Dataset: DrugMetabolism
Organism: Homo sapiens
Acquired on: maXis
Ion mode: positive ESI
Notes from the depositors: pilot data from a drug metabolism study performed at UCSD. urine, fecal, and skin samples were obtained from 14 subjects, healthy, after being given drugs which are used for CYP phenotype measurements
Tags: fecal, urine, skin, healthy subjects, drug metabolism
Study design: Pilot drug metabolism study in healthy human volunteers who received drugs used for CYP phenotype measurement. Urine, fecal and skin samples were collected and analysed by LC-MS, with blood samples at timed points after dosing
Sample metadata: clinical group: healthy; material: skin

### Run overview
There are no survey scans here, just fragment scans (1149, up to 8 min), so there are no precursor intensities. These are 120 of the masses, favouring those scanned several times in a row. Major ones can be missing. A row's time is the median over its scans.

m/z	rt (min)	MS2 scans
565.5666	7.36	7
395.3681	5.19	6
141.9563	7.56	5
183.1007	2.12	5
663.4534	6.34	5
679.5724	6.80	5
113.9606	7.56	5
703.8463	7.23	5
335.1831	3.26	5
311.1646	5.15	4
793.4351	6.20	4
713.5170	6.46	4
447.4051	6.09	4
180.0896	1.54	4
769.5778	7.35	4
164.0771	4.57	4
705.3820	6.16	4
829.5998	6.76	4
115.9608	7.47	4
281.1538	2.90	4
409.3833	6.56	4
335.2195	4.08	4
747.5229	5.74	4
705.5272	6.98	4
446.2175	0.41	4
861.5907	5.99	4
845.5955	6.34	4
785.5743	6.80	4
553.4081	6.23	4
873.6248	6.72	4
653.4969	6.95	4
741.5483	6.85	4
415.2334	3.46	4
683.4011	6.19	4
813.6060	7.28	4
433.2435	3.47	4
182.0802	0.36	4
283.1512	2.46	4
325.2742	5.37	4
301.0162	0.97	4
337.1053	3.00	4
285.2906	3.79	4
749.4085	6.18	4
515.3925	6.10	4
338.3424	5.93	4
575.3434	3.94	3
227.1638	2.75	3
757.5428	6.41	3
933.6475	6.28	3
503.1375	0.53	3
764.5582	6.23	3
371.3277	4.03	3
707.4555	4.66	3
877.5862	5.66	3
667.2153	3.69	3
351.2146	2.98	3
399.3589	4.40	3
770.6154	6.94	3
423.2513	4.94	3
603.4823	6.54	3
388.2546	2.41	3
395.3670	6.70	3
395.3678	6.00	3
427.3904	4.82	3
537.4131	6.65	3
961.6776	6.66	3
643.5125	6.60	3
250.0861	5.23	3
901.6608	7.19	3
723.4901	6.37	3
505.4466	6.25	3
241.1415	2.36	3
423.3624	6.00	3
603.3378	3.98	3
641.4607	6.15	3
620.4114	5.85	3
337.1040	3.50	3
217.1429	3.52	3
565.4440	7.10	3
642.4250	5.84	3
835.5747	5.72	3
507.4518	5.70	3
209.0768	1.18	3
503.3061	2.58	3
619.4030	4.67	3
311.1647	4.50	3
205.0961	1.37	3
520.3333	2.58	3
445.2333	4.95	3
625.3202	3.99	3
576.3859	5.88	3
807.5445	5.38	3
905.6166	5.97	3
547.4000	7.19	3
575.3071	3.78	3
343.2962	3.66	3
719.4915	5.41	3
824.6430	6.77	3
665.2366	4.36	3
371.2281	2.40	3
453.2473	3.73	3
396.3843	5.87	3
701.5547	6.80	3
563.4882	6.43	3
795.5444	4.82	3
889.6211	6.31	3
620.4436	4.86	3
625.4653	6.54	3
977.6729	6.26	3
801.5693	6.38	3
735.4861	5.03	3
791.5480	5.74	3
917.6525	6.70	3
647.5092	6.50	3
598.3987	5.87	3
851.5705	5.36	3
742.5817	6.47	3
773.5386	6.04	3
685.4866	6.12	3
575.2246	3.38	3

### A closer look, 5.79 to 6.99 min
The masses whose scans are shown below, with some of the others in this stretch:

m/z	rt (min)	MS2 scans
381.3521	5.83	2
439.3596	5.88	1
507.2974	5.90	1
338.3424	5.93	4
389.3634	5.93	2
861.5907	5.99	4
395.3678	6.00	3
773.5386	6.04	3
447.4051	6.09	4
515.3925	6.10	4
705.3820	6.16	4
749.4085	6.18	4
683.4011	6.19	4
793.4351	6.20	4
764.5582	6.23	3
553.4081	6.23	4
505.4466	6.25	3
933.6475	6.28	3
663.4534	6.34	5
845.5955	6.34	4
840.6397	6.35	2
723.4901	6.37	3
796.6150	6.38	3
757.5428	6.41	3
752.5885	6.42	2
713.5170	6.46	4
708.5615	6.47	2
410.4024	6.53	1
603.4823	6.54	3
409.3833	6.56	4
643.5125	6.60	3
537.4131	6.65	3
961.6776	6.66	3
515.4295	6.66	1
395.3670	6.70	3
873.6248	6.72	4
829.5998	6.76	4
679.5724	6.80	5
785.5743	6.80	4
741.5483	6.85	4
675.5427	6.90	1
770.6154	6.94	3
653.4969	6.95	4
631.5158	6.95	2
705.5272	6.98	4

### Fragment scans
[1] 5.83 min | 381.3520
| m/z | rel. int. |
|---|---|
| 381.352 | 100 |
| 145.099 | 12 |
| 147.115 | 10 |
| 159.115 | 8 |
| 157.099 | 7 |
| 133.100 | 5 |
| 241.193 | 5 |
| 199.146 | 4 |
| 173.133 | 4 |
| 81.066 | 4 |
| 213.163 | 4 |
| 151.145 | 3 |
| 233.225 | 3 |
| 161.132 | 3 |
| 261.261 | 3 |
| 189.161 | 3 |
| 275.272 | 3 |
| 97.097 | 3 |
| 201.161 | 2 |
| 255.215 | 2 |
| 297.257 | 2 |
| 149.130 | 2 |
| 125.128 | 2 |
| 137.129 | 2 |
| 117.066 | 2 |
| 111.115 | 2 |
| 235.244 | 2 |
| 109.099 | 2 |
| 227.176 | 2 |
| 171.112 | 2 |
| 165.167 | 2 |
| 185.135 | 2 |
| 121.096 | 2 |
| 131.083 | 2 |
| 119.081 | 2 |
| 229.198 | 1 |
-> The ion is C28H45+. Class: Steroids and steroid derivatives.
Assigned peaks:
381.352: precursor
297.257: C22H33+ loss of C6H12
275.272: C20H35+
241.193: C18H25+
233.225: C17H29+
227.176: C17H23+
213.163: C16H21+
201.161: C15H21+
199.146: C15H19+
189.161: C14H21+
173.133: C13H17+
161.132: C12H17+
159.115: C12H15+
157.099: C12H13+
147.115: C11H15+
133.100: C10H13+
131.083: C10H11+
111.115: C8H15+
109.099: C8H13+

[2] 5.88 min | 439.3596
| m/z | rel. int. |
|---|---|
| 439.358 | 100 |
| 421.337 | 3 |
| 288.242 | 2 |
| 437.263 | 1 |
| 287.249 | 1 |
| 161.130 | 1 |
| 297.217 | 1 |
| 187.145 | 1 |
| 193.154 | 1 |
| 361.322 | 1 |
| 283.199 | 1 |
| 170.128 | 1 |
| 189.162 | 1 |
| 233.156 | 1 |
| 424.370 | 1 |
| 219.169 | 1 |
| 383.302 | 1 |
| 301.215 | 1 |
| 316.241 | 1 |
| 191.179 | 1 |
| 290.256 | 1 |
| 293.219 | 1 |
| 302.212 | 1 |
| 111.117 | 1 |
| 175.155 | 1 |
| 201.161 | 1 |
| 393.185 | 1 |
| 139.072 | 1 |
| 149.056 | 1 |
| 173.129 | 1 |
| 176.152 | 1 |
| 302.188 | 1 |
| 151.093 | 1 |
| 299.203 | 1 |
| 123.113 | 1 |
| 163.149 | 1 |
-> Ion formula probably C30H47O2+. A better scan would help confirm this.

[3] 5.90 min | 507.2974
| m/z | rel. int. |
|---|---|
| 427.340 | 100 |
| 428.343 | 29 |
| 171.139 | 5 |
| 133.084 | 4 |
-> Tentatively CCCCCCCCCCCCCCCOCCOCCOCCOCCOS(=O)(=O)O or a related isomer (C23H48O8S, [M+Na]+).
Assigned peaks:
427.340: C23H48NaO5+ loss of SO3

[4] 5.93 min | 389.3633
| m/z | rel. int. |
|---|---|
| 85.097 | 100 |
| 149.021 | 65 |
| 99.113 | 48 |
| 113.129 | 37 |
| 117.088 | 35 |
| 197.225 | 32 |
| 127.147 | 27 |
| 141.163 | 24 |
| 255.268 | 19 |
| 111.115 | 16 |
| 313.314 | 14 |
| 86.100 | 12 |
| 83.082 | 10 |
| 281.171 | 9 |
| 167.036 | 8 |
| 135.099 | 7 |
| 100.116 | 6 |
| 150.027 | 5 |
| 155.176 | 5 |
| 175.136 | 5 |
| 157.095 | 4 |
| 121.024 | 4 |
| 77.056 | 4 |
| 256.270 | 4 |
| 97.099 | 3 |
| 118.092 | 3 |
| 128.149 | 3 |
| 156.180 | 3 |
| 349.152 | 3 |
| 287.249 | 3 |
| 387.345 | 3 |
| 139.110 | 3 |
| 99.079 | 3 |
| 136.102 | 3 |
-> Ion formula probably C23H49O4+. Much of the strong signal is not assigned to this ion.

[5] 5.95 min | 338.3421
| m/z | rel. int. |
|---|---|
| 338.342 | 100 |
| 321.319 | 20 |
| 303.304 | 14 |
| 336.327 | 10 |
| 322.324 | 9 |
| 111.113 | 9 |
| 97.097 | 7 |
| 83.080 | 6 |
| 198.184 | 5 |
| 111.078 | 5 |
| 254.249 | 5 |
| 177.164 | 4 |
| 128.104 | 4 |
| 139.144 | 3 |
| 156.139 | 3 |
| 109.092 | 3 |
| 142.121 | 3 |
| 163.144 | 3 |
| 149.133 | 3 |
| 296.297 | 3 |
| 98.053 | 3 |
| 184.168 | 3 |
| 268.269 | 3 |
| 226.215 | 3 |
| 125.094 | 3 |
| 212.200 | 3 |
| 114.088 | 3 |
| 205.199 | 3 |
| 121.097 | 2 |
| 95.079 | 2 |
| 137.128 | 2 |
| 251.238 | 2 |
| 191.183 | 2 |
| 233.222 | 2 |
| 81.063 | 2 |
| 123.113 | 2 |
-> Ion formula probably C22H44NO+.

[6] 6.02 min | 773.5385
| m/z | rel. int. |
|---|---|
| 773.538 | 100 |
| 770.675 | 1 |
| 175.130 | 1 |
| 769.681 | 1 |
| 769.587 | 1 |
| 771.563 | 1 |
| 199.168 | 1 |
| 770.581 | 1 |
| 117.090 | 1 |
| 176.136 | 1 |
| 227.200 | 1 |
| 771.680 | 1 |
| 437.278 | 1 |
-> Ion formula probably C44H79NaO7P+. This ion alone may not settle the call.

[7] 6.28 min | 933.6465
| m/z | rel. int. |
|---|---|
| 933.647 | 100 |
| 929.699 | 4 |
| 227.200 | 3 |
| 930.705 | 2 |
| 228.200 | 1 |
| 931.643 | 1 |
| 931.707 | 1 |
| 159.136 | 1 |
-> Ion formula probably C48H94NaO15+.

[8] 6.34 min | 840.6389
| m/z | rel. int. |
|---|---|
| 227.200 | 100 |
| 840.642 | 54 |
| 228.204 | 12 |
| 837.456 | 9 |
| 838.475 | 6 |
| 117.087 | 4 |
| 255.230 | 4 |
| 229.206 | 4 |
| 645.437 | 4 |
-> Likely CCCCCCCCCCCC(=O)OCCOCCOCCOCCOCCOCCOCCOCCOCCOCCOC(=O)CCCCCCCCCCC or a close isomer (C44H86O13, [M+NH4]+).
Assigned peaks:
840.642: precursor
255.230: C16H31O2+
227.200: C14H27O2+

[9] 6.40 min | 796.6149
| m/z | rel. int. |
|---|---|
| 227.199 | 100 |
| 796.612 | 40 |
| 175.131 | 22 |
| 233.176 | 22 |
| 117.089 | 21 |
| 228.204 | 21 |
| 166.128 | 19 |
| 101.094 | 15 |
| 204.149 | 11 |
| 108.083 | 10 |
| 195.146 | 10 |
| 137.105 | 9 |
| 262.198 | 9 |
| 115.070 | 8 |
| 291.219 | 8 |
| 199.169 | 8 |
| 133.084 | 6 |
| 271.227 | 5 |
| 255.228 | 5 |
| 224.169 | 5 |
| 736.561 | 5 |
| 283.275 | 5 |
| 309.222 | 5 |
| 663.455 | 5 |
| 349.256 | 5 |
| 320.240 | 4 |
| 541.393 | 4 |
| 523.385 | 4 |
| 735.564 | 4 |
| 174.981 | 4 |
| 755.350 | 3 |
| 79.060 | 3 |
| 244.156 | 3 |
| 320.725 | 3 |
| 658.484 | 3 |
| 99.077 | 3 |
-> Ion formula probably C42H86NO12+. The call may need more than this one scan.
Assigned peaks:
796.612: precursor
735.564: C40H79O11+ loss of C2H7NO
541.393: C27H57O10+
523.385: C27H55O9+
349.256: C18H37O6+
320.240: C16H34NO5+
271.227: C16H31O3+
262.198: C13H28NO4+
255.228: C16H31O2+
227.199: C14H27O2+
199.169: C12H23O2+
175.131: C9H19O3+
117.089: C6H13O2+
101.094: C6H13O+

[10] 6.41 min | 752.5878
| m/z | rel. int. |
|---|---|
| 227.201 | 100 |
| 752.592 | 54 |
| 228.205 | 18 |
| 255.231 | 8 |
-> Likely CCCCCCCCCCCC(=O)OCCOCCOCCOCCOCCOCCOCCOCCOC(=O)CCCCCCCCCCC or a close isomer (C40H78O11, [M+NH4]+). Class: Glycerolipids.
Assigned peaks:
752.592: precursor
255.231: C16H31O2+
227.201: C14H27O2+

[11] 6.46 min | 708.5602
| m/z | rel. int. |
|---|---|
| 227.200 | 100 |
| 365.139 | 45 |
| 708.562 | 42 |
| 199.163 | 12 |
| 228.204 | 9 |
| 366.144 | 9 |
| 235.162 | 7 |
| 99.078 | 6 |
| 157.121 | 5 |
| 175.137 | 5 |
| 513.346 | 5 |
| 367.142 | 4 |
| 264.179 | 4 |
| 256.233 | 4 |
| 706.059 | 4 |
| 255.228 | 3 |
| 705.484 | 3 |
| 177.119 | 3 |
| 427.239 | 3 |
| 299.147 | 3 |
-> Ion formula probably C38H78NO10+.
Assigned peaks:
708.562: precursor
227.200: C14H27O2+
157.121: C9H17O2+
Structure candidates for C38H74O10 [M+NH4]+, most likely first:
CCCCCCCCCCCC(=O)OCCOCCOCCOCCOCCOCCOCCOC(=O)CCCCCCCCCCC 0.49
something else 0.51

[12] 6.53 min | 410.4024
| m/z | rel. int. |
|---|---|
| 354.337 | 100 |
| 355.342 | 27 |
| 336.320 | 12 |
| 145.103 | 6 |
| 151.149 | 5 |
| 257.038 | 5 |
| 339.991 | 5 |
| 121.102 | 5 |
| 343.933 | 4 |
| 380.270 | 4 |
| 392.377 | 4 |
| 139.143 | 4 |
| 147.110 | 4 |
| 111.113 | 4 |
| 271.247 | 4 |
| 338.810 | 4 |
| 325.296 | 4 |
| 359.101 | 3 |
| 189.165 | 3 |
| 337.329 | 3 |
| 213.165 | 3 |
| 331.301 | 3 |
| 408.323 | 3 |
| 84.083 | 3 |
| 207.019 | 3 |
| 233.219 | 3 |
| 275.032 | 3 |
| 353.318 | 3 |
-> Neutral losses: C4H8 to 354.337. Ranked ion formulas (unconfirmed): C26H52NO2+, score 0.19. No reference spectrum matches.

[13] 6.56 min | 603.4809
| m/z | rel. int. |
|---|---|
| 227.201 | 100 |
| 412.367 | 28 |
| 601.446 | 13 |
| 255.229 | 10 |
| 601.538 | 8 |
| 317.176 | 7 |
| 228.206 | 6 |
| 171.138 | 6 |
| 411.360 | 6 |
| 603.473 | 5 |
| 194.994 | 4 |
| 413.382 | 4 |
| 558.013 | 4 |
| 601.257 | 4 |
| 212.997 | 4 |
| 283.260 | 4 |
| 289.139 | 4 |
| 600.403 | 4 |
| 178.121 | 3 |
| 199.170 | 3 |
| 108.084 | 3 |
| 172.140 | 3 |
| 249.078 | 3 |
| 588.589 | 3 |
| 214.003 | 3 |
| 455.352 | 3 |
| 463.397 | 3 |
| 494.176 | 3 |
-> Ion formula probably C34H67O8+.
Assigned peaks:
603.473: precursor
255.229: C16H31O2+
227.201: C14H27O2+
171.138: C10H19O2+
Structure candidates for C34H66O8 [M+H]+, most likely first:
CCCCCCCCCCCC(=O)OCCOCCOCCOCCOCCOC(=O)CCCCCCCCCCC 0.22
CCCCCCCCCCCCCC(O)OC(=O)CC(CCCCCCCCCCC)OC1OC(C)C(O)C(O)C1O 0.03
something else 0.75

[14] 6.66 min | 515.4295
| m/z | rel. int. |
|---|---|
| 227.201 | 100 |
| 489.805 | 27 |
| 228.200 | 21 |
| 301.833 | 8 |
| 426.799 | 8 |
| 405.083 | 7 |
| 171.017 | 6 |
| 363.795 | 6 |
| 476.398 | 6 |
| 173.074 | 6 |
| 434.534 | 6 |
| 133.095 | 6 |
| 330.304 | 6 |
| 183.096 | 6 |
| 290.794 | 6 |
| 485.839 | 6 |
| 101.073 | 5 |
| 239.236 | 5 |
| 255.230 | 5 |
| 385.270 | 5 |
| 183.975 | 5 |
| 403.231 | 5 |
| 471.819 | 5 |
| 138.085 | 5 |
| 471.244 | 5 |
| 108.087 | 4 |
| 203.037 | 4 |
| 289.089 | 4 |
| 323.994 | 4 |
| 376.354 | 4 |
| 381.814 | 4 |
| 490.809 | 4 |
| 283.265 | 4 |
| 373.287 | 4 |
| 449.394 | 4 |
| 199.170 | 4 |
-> Ion formula probably C30H59O6+.
Assigned peaks:
255.230: C16H31O2+
239.236: C16H31O+
227.201: C14H27O2+
Structure candidates for C30H58O6 [M+H]+, most likely first:
2-[2-(2-dodecanoyloxyethoxy)ethoxy]ethyl dodecanoate, CCCCCCCCCCCC(=O)OCCOCCOCCOC(=O)CCCCCCCCCCC 0.14
something else 0.86

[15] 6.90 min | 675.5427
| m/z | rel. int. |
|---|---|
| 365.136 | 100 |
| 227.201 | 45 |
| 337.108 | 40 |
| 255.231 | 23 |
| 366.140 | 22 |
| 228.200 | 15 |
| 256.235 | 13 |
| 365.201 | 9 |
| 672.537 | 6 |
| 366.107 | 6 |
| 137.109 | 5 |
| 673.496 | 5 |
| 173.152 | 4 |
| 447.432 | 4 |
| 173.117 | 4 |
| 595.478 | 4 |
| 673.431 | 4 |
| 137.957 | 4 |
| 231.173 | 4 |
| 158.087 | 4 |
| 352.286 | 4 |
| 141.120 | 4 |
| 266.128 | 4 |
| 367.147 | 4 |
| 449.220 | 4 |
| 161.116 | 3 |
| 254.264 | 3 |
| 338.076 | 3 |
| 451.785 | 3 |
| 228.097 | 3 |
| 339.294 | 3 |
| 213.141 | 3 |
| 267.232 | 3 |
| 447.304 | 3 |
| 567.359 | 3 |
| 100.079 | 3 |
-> Ranked ion formulas (unconfirmed): C37H76N2O6P+, score 0.17. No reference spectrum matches.

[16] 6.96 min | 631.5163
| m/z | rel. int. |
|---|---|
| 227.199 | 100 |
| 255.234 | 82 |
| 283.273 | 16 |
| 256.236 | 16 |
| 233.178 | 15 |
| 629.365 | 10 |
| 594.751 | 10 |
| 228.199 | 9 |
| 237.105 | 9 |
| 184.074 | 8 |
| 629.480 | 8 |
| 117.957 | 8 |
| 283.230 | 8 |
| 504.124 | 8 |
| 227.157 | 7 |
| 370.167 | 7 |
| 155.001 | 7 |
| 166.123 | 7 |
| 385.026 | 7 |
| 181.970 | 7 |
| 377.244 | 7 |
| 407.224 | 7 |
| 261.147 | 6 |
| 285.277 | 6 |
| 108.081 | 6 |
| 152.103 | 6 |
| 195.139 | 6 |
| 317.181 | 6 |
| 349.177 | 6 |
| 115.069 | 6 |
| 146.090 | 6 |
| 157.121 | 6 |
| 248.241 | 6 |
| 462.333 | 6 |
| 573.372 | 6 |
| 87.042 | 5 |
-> By mass alone: 146.090 C5H12N3O2+, 108.081 C7H10N+. Formula: undetermined. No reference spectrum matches.

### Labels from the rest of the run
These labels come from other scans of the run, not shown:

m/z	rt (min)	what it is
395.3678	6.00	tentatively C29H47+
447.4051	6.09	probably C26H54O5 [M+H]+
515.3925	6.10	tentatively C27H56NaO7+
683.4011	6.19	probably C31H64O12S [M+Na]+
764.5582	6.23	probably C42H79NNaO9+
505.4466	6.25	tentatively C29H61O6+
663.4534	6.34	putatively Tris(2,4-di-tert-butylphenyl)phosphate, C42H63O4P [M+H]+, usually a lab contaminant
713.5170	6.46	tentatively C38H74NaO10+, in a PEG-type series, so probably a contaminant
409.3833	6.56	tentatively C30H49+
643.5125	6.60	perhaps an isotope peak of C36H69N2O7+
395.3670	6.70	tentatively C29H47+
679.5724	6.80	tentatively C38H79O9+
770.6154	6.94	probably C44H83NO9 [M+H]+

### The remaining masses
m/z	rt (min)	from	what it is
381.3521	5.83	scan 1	C28H45+
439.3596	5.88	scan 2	tentatively C30H47O2+
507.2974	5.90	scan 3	tentatively CCCCCCCCCCCCCCCOCCOCCOCCOCCOS(=O)(=O)O or an isomer, C23H48O8S [M+Na]+, usually a lab contaminant
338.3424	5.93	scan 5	tentatively C22H44NO+
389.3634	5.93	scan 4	tentatively C23H49O4+ (the spectrum may be mixed)
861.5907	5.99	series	likely an ethoxylated polymer, one of a series with steps of C2H4O
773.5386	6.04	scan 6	tentatively C44H79NaO7P+, in a PEG-type series, so probably a contaminant
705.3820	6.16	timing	probably [M+2Na-H]+ of the molecule that gives 683.4011 (C31H64O12S)
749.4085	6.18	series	likely an ethoxylated polymer, one of a series with steps of C2H4O
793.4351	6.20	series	likely an ethoxylated polymer, one of a series with steps of C2H4O
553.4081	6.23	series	likely an ethoxylated polymer, one of a series with steps of C2H4O
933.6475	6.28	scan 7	tentatively C48H94NaO15+, in a PEG-type series, so probably a contaminant
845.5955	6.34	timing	probably [M+Na]+ of the molecule that gives 840.6397 (C44H86O13), usually a lab contaminant
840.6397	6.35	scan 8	likely CCCCCCCCCCCC(=O)OCCOCCOCCOCCOCCOCCOCCOCCOCCOCCOC(=O)CCCCCCCCCCC or an isomer, C44H86O13 [M+NH4]+, usually a lab contaminant
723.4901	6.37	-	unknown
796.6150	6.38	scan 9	tentatively C42H86NO12+
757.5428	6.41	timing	probably [M+Na]+ of the molecule that gives 752.5885 (C40H78O11), usually a lab contaminant
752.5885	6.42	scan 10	likely CCCCCCCCCCCC(=O)OCCOCCOCCOCCOCCOCCOCCOCCOC(=O)CCCCCCCCCCC or an isomer, C40H78O11 [M+NH4]+, usually a lab contaminant
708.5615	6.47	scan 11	tentatively C38H78NO10+
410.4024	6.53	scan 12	unknown
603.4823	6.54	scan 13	tentatively C34H67O8+
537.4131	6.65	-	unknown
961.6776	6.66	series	likely an ethoxylated polymer, one of a series with steps of C2H4O
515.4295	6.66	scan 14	tentatively C30H59O6+
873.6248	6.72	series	likely an ethoxylated polymer, one of a series with steps of C2H4O
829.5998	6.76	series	likely an ethoxylated polymer, one of a series with steps of C2H4O
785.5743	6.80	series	likely an ethoxylated polymer, one of a series with steps of C2H4O
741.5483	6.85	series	likely an ethoxylated polymer, one of a series with steps of C2H4O
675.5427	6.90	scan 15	unknown
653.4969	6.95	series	likely an ethoxylated polymer, one of a series with steps of C2H4O
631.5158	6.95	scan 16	unknown
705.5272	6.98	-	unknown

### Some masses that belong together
- At 6.19 min, 2 masses probably come from one molecule, C31H64O12S: 683.4011 [M+Na]+ and 705.3820 [M+2Na-H]+.
- At 6.35 min, 2 masses probably come from one molecule, likely CCCCCCCCCCCC(=O)OCCOCCOCCOCCOCCOCCOCCOCCOCCOCCOC(=O)CCCCCCCCCCC or an isomer (C44H86O13), usually a lab contaminant: 840.6397 [M+NH4]+ and 845.5955 [M+Na]+.
- At 6.42 min, 2 masses probably come from one molecule, likely CCCCCCCCCCCC(=O)OCCOCCOCCOCCOCCOCCOCCOCCOC(=O)CCCCCCCCCCC or an isomer (C40H78O11), usually a lab contaminant: 752.5885 [M+NH4]+ and 757.5428 [M+Na]+.